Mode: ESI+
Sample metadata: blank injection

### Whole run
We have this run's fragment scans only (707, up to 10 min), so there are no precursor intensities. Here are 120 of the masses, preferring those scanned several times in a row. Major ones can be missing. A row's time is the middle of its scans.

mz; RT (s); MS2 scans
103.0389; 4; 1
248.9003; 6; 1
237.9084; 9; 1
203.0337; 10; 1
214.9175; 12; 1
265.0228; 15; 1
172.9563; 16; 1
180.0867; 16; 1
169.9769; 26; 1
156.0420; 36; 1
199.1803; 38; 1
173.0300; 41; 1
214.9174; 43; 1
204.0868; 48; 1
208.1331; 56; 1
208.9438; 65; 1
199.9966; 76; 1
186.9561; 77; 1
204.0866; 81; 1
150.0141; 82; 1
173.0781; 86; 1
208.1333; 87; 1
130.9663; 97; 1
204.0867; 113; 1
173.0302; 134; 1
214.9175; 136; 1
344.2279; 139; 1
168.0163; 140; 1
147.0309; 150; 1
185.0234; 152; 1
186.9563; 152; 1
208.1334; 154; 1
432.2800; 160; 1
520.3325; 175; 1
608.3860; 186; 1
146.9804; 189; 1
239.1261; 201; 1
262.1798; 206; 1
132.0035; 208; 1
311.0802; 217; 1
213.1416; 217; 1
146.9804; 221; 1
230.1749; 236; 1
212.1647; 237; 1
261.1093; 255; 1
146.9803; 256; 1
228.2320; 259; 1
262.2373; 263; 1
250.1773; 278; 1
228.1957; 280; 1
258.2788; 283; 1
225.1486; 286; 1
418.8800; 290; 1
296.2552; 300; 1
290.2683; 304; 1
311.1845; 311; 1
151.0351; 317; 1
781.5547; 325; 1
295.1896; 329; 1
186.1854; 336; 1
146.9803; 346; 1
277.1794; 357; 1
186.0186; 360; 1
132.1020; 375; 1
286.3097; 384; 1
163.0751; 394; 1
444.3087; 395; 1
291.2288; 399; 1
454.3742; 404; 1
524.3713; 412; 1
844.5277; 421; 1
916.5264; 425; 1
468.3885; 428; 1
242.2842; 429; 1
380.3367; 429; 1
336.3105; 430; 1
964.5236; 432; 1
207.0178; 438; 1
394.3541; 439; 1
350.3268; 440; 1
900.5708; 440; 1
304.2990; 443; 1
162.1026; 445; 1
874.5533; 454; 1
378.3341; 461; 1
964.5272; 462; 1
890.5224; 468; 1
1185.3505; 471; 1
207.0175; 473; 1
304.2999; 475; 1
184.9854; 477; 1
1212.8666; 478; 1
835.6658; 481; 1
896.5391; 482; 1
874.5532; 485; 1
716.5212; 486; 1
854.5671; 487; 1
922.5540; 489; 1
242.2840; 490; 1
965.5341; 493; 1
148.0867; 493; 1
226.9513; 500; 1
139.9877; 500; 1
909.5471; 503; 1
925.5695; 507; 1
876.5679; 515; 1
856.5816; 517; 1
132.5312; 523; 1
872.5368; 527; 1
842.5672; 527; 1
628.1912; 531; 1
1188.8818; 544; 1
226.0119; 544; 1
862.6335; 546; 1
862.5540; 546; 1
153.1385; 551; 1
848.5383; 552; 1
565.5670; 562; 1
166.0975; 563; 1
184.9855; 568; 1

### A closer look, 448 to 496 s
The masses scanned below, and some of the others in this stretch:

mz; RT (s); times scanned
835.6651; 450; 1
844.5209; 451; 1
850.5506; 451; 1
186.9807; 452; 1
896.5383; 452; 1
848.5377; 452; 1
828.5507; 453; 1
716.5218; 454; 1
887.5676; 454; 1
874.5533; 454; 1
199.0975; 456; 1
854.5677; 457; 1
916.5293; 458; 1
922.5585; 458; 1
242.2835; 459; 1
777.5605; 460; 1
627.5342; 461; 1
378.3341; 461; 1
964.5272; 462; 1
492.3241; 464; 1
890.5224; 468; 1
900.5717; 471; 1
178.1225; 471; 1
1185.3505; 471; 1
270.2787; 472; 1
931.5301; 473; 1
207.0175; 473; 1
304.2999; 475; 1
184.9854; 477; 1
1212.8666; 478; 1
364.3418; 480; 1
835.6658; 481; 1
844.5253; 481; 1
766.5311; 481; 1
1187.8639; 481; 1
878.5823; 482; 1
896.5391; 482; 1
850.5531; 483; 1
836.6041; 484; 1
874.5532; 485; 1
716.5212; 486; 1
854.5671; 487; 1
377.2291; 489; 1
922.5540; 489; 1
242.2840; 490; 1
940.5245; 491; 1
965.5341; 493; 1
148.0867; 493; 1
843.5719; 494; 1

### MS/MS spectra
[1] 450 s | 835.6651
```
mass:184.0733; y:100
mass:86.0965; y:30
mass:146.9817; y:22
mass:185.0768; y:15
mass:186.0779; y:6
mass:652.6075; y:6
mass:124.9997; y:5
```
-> Tentative composition C47H93N2NaO6P+.
Annotated peaks:
86.0965 C5H12N+
146.9817 C2H5NaO4P+

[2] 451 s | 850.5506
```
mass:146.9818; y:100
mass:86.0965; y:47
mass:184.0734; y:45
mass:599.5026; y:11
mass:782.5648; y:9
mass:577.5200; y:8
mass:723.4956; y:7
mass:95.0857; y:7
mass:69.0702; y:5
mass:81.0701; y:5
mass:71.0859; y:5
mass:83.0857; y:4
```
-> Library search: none. No confident formula.

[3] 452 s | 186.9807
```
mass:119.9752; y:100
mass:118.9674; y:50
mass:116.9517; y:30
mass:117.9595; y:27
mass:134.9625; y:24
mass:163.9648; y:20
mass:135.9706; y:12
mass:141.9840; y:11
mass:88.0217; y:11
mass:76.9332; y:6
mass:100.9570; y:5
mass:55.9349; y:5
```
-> Likely inorganic or metal-containing ion.

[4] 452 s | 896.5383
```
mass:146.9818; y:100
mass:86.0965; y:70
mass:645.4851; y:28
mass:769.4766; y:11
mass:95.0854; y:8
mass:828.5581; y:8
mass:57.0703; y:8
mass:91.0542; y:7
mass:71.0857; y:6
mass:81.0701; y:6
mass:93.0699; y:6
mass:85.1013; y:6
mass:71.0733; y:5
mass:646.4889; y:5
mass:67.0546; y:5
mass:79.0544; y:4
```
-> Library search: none. No confident formula.

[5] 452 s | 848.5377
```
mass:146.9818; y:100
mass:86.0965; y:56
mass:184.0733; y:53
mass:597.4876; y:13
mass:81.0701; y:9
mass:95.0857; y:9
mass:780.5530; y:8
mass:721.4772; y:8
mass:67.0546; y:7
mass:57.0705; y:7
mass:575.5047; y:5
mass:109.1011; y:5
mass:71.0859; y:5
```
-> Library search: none. No confident formula.

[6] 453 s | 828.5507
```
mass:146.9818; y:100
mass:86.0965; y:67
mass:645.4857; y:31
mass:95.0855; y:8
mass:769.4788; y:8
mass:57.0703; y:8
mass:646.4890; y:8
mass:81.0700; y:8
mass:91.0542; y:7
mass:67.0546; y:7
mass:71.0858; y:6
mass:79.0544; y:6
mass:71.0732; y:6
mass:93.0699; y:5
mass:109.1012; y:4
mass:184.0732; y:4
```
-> Ion C46H80NNaO8P+, likely [M+Na]+ of C46H80NO8P; structure open.
Annotated peaks:
57.0703 C4H9+
67.0546 C5H7+
71.0858 C5H11+
79.0544 C6H7+
81.0700 C6H9+
86.0965 C5H12N+
91.0542 C7H7+
93.0699 C7H9+
95.0855 C7H11+
109.1012 C8H13+
146.9818 C2H5NaO4P+
769.4788 C43H71NaO8P+ (loss of C3H9N)

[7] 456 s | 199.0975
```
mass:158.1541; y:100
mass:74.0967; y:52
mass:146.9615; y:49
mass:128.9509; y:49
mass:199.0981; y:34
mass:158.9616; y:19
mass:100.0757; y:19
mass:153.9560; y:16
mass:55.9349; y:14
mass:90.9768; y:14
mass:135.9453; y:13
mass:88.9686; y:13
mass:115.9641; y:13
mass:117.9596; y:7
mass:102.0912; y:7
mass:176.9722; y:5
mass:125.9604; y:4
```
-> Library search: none. No confident formula.

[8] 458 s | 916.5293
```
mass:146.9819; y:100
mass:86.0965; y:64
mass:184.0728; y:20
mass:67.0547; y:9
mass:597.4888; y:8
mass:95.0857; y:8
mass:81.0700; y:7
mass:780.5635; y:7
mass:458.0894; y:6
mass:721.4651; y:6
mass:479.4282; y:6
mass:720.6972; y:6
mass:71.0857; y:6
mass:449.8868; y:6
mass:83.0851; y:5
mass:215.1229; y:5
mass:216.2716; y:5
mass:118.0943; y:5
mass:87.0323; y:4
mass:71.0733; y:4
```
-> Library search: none. No confident formula.

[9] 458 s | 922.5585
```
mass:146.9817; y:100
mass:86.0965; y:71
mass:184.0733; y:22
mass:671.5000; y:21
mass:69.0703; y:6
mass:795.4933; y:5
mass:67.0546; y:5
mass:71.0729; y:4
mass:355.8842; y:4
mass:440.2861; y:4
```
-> Tentative composition C51H82NNaO10P+. Another ion of the same compound would help confirm this.
Annotated peaks:
67.0546 C5H7+
69.0703 C5H9+
86.0965 C5H12N+
146.9817 C2H5NaO4P+

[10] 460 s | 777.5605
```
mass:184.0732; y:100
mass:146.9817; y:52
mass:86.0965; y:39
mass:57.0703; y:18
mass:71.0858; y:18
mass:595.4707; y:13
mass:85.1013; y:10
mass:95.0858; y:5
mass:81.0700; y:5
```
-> Tentative composition C45H79NO7P+. The selected precursor is its M+1 isotope peak.

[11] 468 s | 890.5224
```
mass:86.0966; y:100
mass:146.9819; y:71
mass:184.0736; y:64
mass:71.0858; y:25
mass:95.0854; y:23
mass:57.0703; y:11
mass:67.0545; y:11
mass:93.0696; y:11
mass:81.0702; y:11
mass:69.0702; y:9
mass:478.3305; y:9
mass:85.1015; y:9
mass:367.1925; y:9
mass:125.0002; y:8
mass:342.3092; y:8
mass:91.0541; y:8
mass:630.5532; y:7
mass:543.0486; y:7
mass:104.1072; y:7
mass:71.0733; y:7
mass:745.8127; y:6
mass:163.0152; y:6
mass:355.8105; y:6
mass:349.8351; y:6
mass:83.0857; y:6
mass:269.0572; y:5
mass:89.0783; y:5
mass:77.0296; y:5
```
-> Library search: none. No confident formula.

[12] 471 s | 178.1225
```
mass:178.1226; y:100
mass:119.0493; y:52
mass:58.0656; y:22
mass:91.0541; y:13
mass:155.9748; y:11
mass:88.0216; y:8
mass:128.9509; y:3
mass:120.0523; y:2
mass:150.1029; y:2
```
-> Ion C11H16NO+, likely [M]+ of C11H16NO; structure open. A better scan would help confirm this.
Ranked candidates for C11H16NO [M]+:
(2-formylphenyl)methyl-trimethylazanium, C[N+](C)(C)Cc1ccccc1C=O, p=0.31
trimethyl(phenacyl)azanium, C[N+](C)(C)CC(=O)c1ccccc1, p=0.12
(3-formylphenyl)methyl-trimethylazanium, C[N+](C)(C)Cc1cccc(C=O)c1, p=0.11
(4-formylphenyl)methyl-trimethylazanium, C[N+](C)(C)Cc1ccc(C=O)cc1, p=0.09
none of these, p=0.37
Annotated peaks:
58.0656 C3H8N+
91.0541 C7H7+ (loss of C4H9NO)
119.0493 C8H7O+ (loss of C3H9N)
178.1226 C11H16NO+ precursor

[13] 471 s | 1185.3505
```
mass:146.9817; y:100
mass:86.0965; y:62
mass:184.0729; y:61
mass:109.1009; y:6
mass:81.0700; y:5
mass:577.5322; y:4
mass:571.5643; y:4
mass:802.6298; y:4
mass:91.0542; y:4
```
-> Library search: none. No confident formula.

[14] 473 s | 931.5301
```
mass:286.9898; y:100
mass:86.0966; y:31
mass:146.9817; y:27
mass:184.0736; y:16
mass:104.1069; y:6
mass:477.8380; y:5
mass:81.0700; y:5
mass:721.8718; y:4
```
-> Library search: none. No confident formula.

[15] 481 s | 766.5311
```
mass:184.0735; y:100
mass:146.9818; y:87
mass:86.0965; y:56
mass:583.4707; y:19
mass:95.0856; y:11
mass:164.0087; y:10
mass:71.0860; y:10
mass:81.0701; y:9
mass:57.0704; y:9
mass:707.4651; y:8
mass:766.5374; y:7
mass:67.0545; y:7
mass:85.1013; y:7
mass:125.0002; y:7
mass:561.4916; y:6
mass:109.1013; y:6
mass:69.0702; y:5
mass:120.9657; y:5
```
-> Ion formula C41H78NNaO8P+; adduct and structure open. Likely class: Glycerophospholipids.
Annotated peaks:
57.0704 C4H9+
67.0545 C5H7+
69.0702 C5H9+
71.0860 C5H11+
81.0701 C6H9+
85.1013 C6H13+
86.0965 C5H12N+
95.0856 C7H11+
109.1013 C8H13+
146.9818 C2H5NaO4P+
164.0087 C2H8NNaO4P+
707.4651 C38H69NaO8P+ (loss of C3H9N)
766.5374 C41H78NNaO8P+ precursor

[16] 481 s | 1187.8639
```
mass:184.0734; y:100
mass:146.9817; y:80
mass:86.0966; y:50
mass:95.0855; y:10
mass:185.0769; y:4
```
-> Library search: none. No confident formula.

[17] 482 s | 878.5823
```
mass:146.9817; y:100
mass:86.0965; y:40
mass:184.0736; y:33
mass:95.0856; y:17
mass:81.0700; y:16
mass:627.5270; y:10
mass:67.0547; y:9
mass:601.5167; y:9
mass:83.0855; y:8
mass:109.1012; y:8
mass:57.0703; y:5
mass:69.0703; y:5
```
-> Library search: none. No confident formula.

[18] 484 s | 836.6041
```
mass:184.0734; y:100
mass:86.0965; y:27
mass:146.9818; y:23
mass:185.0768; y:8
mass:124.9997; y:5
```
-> Tentative composition C46H86NNaO8P+. The selected precursor is its M+2 isotope peak.

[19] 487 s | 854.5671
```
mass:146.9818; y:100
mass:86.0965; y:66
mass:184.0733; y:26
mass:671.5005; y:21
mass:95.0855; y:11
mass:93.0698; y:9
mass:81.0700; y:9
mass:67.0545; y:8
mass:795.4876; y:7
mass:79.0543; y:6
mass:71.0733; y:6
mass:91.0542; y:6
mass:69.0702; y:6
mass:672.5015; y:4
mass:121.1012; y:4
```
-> Ion C48H82NNaO8P+, likely [M+Na]+ of C48H82NO8P; structure open. Likely class: Glycerophospholipids.
Annotated peaks:
67.0545 C5H7+
69.0702 C5H9+
79.0543 C6H7+
81.0700 C6H9+
86.0965 C5H12N+
91.0542 C7H7+
93.0698 C7H9+
95.0855 C7H11+
121.1012 C9H13+
146.9818 C2H5NaO4P+

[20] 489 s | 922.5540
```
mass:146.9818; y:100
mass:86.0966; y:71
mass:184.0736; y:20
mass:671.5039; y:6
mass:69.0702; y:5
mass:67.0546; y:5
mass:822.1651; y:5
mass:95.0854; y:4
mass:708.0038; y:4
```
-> Tentative composition C51H82NNaO10P+. Another ion of the same compound would help confirm this.
Annotated peaks:
67.0546 C5H7+
69.0702 C5H9+
86.0966 C5H12N+
95.0854 C7H11+
146.9818 C2H5NaO4P+

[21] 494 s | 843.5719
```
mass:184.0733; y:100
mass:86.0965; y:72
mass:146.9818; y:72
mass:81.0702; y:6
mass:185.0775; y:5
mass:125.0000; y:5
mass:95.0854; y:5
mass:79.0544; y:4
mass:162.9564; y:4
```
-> Tentative composition C47H82NNaO8P+. The selected precursor is its M+1 isotope peak.

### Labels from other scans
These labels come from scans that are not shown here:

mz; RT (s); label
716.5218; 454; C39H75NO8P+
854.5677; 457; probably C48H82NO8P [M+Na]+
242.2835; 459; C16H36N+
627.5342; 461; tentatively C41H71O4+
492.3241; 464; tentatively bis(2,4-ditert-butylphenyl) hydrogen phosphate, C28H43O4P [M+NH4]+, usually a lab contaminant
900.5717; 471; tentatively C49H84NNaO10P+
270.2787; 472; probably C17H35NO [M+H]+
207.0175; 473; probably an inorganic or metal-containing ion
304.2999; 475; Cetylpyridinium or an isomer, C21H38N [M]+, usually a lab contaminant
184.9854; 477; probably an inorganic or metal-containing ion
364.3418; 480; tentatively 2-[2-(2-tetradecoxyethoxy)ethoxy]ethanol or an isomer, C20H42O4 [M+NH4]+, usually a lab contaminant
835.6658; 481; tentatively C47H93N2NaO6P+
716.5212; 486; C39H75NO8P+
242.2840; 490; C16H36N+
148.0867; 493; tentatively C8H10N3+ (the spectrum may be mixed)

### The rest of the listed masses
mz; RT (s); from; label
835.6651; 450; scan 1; tentatively C47H93N2NaO6P+
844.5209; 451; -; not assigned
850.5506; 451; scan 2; not assigned
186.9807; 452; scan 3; probably an inorganic or metal-containing ion
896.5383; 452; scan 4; not assigned
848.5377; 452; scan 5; not assigned
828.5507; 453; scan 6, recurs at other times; probably C46H80NO8P [M+Na]+ (perhaps background, or a peak's tail)
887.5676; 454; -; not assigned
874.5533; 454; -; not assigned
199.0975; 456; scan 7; not assigned
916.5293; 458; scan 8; not assigned
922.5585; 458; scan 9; tentatively C51H82NNaO10P+
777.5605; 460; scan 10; perhaps an isotope peak of C45H79NO7P+
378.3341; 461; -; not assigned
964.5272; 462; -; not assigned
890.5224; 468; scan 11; not assigned
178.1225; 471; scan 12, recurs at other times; probably C11H16NO [M]+ (perhaps background, or a peak's tail)
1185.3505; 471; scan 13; not assigned
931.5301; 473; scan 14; not assigned
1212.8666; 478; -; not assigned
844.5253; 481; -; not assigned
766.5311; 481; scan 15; C41H78NNaO8P+
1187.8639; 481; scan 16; not assigned
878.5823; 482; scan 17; not assigned
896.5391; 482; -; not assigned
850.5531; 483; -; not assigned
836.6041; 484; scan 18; perhaps an isotope peak of C46H86NNaO8P+
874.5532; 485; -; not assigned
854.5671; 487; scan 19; probably C48H82NO8P [M+Na]+
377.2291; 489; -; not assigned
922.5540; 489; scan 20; tentatively C51H82NNaO10P+
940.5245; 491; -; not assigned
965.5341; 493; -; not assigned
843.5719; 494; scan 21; perhaps an isotope peak of C47H82NNaO8P+